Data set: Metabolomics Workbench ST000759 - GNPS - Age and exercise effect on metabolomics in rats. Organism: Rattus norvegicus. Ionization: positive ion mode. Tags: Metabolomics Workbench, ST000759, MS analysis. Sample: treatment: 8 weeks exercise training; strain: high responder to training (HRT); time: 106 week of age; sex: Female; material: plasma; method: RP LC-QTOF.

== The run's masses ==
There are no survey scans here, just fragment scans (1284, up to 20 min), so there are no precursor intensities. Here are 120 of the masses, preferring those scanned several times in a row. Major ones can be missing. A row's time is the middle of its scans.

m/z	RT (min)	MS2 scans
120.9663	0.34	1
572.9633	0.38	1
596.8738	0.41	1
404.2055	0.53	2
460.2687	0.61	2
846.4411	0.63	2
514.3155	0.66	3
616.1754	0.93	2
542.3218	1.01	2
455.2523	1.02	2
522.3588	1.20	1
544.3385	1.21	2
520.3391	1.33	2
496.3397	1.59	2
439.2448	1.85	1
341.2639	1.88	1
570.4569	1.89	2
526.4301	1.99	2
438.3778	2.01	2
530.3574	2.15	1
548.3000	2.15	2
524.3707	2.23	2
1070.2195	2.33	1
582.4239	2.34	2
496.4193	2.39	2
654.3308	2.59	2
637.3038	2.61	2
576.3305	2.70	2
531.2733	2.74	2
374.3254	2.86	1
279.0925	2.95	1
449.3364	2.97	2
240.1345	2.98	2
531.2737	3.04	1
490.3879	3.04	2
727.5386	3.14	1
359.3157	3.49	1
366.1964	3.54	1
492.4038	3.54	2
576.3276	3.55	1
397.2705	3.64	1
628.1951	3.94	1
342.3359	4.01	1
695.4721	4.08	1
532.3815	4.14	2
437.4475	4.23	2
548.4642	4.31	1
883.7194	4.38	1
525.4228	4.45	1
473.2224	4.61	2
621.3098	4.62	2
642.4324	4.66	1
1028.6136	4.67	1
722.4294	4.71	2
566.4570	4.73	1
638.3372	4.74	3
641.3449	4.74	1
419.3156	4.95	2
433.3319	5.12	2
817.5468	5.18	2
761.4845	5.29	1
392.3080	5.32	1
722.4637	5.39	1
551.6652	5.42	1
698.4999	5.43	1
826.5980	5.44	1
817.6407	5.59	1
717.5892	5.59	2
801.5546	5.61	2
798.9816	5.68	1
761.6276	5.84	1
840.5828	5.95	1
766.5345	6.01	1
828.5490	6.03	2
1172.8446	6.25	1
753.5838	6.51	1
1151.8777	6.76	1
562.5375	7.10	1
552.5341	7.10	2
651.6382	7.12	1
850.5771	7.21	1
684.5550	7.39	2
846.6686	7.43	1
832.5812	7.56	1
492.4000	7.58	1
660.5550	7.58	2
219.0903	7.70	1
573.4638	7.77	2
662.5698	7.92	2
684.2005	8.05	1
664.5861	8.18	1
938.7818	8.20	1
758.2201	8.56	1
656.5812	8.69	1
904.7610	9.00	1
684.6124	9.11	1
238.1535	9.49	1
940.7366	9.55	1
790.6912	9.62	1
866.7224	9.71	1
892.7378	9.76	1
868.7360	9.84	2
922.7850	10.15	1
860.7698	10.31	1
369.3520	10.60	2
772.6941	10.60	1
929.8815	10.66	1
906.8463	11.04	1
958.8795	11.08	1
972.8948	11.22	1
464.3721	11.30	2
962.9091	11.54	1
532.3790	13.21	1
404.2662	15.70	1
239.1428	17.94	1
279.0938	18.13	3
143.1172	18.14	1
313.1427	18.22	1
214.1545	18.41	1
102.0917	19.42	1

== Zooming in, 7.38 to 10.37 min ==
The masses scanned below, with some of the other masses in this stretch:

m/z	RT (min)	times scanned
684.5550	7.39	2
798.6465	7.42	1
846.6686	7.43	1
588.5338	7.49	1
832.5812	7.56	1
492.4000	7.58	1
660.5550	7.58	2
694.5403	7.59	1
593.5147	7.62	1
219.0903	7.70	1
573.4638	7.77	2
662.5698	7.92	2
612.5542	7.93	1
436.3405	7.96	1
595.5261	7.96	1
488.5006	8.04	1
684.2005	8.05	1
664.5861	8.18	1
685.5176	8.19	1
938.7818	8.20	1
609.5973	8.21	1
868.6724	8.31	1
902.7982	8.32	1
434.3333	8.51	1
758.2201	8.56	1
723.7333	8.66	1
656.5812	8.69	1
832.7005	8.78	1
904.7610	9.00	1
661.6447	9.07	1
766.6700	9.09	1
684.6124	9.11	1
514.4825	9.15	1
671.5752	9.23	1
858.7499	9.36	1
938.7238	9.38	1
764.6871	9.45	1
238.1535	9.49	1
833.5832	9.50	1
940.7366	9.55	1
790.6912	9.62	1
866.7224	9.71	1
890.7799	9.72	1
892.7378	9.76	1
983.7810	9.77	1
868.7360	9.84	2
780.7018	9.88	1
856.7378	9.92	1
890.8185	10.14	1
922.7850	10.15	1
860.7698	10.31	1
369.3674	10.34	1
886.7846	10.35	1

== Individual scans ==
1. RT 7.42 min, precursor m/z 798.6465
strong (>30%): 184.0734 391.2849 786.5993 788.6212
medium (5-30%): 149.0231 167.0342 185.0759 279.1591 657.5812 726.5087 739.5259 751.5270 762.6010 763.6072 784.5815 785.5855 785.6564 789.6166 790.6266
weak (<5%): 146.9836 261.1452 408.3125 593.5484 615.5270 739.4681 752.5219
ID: Ion formula probably C45H89N3O6P+.

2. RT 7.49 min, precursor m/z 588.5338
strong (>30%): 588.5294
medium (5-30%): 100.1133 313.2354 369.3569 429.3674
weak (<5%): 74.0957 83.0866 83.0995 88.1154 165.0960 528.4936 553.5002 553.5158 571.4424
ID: Ion formula C36H71NNaO3+; adduct and structure open. Another ion of the same compound would help confirm this.

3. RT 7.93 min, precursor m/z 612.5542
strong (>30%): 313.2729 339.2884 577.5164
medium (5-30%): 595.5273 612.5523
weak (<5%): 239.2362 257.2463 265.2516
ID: Fragments are those of a diacylglycerol. Mass fits DG 16:0_18:1, C37H70O5, as [M+NH4]+.
Peak assignments:
313.2729: C19H37O3+
339.2884: C21H39O3+
577.5164: C37H69O4+ (H2O + NH3 lost)
595.5273: C37H71O5+ (NH3 lost)
612.5523: C37H74NO5+ precursor

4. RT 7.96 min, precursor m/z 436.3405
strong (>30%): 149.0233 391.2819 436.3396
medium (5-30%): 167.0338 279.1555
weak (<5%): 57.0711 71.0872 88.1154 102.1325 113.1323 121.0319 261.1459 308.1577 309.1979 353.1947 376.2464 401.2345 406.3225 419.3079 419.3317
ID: Ion formula C26H46NO4+; adduct and structure open. A better scan would help confirm this.

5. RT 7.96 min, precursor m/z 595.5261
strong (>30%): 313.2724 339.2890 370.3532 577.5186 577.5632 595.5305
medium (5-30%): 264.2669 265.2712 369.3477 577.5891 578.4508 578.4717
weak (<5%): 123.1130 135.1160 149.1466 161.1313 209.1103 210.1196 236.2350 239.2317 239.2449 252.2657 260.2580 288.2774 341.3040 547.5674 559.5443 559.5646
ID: Appears at about the same time as scan 3, and the two masses fit one molecule, C37H70O5, as [M+NH4]+ there and [M+H]+ here. So this ion is probably C37H71O5+.
Peak assignments:
313.2724: C19H37O3+
339.2890: C21H39O3+
341.3040: C21H41O3+
577.5186: C37H69O4+ (H2O lost)
595.5305: C37H71O5+ precursor

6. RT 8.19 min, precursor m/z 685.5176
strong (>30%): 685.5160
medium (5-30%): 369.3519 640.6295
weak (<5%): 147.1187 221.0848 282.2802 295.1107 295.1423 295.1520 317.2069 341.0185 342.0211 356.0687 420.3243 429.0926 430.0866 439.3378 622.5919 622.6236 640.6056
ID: Ion formula probably C41H74KO5+. Another ion of the same compound would help confirm this.

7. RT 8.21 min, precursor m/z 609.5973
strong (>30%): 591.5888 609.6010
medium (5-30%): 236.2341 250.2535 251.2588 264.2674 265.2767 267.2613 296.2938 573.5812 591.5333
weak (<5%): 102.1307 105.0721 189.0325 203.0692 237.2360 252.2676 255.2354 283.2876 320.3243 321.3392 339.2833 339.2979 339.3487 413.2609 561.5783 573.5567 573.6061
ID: Mass differences fit H2O to 591.5888. Tentative formulas, best first: C43H77O+ 0.28. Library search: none.

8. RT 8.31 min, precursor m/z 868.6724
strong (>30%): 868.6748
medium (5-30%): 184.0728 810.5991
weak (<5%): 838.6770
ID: Tentatively the lipid PC 40:0 (C48H96NO8P, [M+Na]+). (p = 0.59).
Peak assignments:
810.5991: C44H86NNaO8P+ (C4H10 lost)
868.6748: C48H96NNaO8P+ precursor

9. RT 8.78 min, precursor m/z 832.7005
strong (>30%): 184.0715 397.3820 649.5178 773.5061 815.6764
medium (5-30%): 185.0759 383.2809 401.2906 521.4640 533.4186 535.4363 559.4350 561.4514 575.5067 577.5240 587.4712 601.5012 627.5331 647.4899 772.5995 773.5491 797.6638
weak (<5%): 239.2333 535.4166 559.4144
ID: Mass differences fit NH3 to 815.6764, H2O + NH3 to 797.6638. Formula: undetermined. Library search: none.

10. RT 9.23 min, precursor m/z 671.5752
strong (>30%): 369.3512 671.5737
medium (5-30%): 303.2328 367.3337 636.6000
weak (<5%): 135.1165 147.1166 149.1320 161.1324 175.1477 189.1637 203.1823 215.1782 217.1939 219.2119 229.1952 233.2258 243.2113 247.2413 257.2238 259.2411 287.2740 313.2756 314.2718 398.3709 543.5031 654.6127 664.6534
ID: Probably CE 20:5, C47H74O2, as [M+H]+. (p = 0.72).
Peak assignments:
161.1324: C12H17+
303.2328: C20H31O2+
369.3512: C27H45+
671.5737: C47H75O2+ precursor

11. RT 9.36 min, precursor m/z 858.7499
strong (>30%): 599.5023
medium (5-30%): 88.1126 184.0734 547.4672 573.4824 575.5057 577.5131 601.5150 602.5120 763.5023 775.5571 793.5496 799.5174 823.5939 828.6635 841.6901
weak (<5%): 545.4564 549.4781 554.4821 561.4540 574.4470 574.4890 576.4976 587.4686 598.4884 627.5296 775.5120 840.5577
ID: Ion formula C54H100NO6+; adduct and structure open.

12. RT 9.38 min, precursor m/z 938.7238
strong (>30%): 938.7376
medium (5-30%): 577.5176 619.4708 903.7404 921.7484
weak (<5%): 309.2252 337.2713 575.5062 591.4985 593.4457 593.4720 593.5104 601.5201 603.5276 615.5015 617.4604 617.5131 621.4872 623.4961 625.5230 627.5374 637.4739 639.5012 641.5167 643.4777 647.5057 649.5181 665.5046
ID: Ion formula probably C59H97NNaO6+. Another ion of the same compound would help confirm this. (p = 0.71).
Peak assignments:
337.2713: C19H38NaO3+
575.5062: C37H67O4+
617.4604: C41H61O4+
627.5374: C41H71O4+
639.5012: C41H67O5+
641.5167: C41H69O5+
665.5046: C42H67NO5+•

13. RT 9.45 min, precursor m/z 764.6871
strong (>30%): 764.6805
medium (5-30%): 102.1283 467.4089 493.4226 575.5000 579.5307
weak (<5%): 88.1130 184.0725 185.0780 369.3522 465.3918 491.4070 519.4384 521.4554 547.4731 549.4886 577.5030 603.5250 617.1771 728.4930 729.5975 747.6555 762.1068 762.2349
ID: Small ions: 102.1283 C6H16N+, 88.1130 C5H14N+. Formula: undetermined. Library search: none.

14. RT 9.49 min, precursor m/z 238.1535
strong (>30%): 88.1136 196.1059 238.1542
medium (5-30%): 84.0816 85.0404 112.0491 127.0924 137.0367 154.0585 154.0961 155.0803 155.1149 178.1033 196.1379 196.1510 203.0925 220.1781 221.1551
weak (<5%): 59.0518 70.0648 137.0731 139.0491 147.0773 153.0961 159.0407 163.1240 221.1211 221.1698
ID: Mass differences fit C3H6 to 196.1059. Small ions: 85.0404 C3H5N2O+, 84.0816 C5H10N+. Formula: undetermined. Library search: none.

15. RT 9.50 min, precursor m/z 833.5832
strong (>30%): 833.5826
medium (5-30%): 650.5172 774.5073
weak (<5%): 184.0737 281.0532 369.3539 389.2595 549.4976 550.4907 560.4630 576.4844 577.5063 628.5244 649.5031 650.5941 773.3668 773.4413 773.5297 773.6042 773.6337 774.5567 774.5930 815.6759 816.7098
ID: Tentatively the lipid PC 38:4 (C46H84NO8P, [M+Na]+). The selected precursor is its M+1 isotope peak. (p = 0.58)

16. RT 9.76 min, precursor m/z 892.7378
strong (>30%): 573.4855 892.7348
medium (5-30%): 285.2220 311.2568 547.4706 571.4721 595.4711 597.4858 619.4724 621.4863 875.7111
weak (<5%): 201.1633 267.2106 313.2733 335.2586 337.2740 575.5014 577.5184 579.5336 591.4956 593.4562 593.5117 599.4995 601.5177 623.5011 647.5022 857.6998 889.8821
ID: [M+NH4]+ of TG 54:8, C57H94O6 (rule-based lipid annotation).
Peak assignments:
201.1633: C15H21+
267.2106: C20H27+
285.2220: C20H29O+
311.2568: C19H35O3+
337.2740: C21H37O3+
547.4706: C35H63O4+
571.4721: C37H63O4+
573.4855: C37H65O4+
575.5014: C37H67O4+
593.5117: C37H69O5+
595.4711: C39H63O4+
597.4858: C39H65O4+
619.4724: C41H63O4+
621.4863: C41H65O4+
647.5022: C43H67O4+
857.6998: C57H93O5+ (H2O + NH3 lost)
875.7111: C57H95O6+ (NH3 lost)
892.7348: C57H98NO6+ precursor

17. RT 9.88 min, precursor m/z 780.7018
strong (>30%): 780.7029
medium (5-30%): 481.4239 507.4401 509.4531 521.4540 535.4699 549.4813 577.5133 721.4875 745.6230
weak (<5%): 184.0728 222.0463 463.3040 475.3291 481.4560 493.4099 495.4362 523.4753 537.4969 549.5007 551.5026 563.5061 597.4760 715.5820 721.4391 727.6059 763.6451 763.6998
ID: Ion formula probably C48H94NO6+. A better scan would help confirm this. (p = 0.67).
Peak assignments:
481.4239: C30H57O4+
507.4401: C32H59O4+
521.4540: C33H61O4+
523.4753: C33H63O4+
535.4699: C34H63O4+
551.5026: C35H67O4+
563.5061: C36H67O4+
780.7029: C48H94NO6+ precursor

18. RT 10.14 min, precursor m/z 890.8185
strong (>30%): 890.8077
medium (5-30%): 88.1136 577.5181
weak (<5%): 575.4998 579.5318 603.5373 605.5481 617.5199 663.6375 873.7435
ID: Ion formula C56H108NO6+; adduct and structure open. A better scan would help confirm this.

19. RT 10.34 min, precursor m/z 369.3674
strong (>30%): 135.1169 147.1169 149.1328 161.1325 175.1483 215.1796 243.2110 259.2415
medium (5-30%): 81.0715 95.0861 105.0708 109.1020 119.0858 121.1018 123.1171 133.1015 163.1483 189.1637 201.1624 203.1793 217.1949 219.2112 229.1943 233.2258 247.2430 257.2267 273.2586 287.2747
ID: Small ions: 163.1483 C12H19+, 161.1325 C12H17+, 149.1328 C11H17+, 147.1169 C11H15+, 135.1169 C10H15+, 133.1015 C10H13+, 123.1171 C9H15+, 121.1018 C9H13+, 119.0858 C9H11+, 109.1020 C8H13+, 105.0708 C8H9+, 95.0861 C7H11+. Formula: undetermined. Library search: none.

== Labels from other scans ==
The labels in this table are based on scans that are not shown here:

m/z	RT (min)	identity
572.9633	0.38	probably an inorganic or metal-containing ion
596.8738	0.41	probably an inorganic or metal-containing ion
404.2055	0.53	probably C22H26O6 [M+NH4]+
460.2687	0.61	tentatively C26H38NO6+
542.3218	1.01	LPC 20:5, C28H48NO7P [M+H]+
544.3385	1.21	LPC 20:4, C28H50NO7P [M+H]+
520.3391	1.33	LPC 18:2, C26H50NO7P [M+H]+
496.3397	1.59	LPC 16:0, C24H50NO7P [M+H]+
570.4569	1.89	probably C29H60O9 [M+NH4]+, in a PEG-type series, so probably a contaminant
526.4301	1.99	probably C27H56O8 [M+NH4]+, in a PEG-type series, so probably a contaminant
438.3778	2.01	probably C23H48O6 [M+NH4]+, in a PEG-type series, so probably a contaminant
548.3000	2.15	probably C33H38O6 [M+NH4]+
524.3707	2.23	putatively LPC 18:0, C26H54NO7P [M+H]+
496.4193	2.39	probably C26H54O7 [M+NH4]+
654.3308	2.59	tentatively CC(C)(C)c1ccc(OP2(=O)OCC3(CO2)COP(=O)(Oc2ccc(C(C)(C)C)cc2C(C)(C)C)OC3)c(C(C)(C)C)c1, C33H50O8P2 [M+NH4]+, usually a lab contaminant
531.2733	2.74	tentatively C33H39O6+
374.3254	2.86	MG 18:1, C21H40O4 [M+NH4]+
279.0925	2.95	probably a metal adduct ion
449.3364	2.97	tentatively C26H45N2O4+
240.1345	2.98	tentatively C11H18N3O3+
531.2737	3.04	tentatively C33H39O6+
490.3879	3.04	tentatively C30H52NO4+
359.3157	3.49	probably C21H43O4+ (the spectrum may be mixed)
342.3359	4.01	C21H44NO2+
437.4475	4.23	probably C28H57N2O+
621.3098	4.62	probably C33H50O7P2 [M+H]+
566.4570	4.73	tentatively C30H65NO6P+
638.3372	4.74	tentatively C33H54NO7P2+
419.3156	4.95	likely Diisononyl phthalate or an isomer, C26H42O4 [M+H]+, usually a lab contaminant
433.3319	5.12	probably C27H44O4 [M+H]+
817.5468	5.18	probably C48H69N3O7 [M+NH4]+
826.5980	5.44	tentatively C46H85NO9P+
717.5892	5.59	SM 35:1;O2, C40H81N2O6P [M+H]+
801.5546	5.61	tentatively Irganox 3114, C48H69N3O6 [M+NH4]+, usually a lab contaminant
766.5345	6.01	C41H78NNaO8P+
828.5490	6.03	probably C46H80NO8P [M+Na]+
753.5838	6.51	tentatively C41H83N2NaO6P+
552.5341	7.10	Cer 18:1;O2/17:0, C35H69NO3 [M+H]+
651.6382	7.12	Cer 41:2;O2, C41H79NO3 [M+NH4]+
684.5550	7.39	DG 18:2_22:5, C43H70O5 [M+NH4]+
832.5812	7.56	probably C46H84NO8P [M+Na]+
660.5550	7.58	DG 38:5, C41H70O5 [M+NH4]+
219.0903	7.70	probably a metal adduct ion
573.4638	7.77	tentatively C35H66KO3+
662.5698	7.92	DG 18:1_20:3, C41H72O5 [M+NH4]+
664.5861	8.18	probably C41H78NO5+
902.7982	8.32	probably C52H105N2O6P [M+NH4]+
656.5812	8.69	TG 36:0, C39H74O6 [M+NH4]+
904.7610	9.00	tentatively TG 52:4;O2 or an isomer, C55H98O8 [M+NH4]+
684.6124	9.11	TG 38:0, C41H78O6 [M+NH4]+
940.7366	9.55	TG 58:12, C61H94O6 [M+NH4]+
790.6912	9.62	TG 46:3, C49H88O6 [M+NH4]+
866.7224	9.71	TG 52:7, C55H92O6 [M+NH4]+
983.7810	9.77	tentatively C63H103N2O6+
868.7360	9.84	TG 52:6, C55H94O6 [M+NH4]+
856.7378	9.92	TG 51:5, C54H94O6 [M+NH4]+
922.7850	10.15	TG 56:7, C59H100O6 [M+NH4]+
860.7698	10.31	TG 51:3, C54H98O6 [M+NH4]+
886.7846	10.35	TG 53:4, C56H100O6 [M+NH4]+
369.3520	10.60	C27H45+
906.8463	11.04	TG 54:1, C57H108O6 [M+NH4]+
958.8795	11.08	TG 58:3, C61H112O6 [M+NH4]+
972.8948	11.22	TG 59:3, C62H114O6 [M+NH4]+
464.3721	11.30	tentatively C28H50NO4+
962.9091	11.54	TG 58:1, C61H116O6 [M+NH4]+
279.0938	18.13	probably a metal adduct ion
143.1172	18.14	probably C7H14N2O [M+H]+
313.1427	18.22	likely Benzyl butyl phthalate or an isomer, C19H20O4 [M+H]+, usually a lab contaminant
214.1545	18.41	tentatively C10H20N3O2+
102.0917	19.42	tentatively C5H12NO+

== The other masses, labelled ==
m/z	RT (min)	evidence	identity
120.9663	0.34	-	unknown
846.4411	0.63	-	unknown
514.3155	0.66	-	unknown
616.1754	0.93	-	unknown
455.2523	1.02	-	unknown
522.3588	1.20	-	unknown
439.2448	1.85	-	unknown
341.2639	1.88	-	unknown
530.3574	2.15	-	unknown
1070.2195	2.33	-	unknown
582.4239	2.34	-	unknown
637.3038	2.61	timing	probably [M+H]+ of the molecule that gives 654.3308 (C33H50O8P2), usually a lab contaminant
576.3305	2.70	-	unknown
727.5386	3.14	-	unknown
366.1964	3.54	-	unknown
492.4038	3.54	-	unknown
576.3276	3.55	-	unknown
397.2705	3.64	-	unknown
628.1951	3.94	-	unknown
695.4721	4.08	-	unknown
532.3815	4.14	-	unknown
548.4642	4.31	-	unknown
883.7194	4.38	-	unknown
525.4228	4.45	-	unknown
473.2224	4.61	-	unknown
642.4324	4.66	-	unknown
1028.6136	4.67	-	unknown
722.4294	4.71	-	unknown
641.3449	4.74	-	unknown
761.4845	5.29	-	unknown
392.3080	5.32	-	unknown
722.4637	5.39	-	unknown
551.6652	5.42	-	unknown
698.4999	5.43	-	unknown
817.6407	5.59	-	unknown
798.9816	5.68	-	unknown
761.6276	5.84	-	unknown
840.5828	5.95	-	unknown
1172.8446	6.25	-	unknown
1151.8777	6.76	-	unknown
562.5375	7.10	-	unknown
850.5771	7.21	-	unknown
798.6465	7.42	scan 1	tentatively C45H89N3O6P+
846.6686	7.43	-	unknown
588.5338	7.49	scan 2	probably C36H71NNaO3+
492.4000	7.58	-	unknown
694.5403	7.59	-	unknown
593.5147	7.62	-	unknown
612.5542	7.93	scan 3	DG 16:0_18:1, C37H70O5 [M+NH4]+
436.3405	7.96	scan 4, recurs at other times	probably C26H46NO4+ (perhaps background, or a peak's tail)
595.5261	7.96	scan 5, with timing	probably [M+H]+ of the molecule that gives 612.5542 (DG 16:0_18:1)
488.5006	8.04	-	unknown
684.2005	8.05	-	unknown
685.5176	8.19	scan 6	tentatively C41H74KO5+
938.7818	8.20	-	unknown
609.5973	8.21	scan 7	unknown
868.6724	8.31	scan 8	tentatively PC 40:0, C48H96NO8P [M+Na]+
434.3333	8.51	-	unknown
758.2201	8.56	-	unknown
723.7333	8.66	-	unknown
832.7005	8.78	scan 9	unknown
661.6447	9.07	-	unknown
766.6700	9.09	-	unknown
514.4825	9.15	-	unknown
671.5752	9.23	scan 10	likely CE 20:5, C47H74O2 [M+H]+
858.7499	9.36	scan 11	probably C54H100NO6+
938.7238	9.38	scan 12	tentatively C59H97NNaO6+
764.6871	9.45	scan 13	unknown
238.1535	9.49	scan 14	unknown
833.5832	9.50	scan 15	perhaps an isotope peak of C46H84NNaO8P+
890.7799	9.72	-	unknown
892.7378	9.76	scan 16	TG 54:8, C57H94O6 [M+NH4]+
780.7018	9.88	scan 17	tentatively C48H94NO6+
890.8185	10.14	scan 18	probably C56H108NO6+
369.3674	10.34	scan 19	unknown
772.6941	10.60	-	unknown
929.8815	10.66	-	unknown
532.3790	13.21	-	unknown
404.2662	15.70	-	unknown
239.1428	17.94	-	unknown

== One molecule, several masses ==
- At 2.59 min, 2 masses probably come from one molecule, tentatively CC(C)(C)c1ccc(OP2(=O)OCC3(CO2)COP(=O)(Oc2ccc(C(C)(C)C)cc2C(C)(C)C)OC3)c(C(C)(C)C)c1 (C33H50O8P2), usually a lab contaminant: 654.3308 [M+NH4]+ and 637.3038 [M+H]+.
- At 7.93 min, 2 masses probably come from one molecule, DG 16:0_18:1 (C37H70O5): 612.5542 [M+NH4]+ and 595.5261 [M+H]+.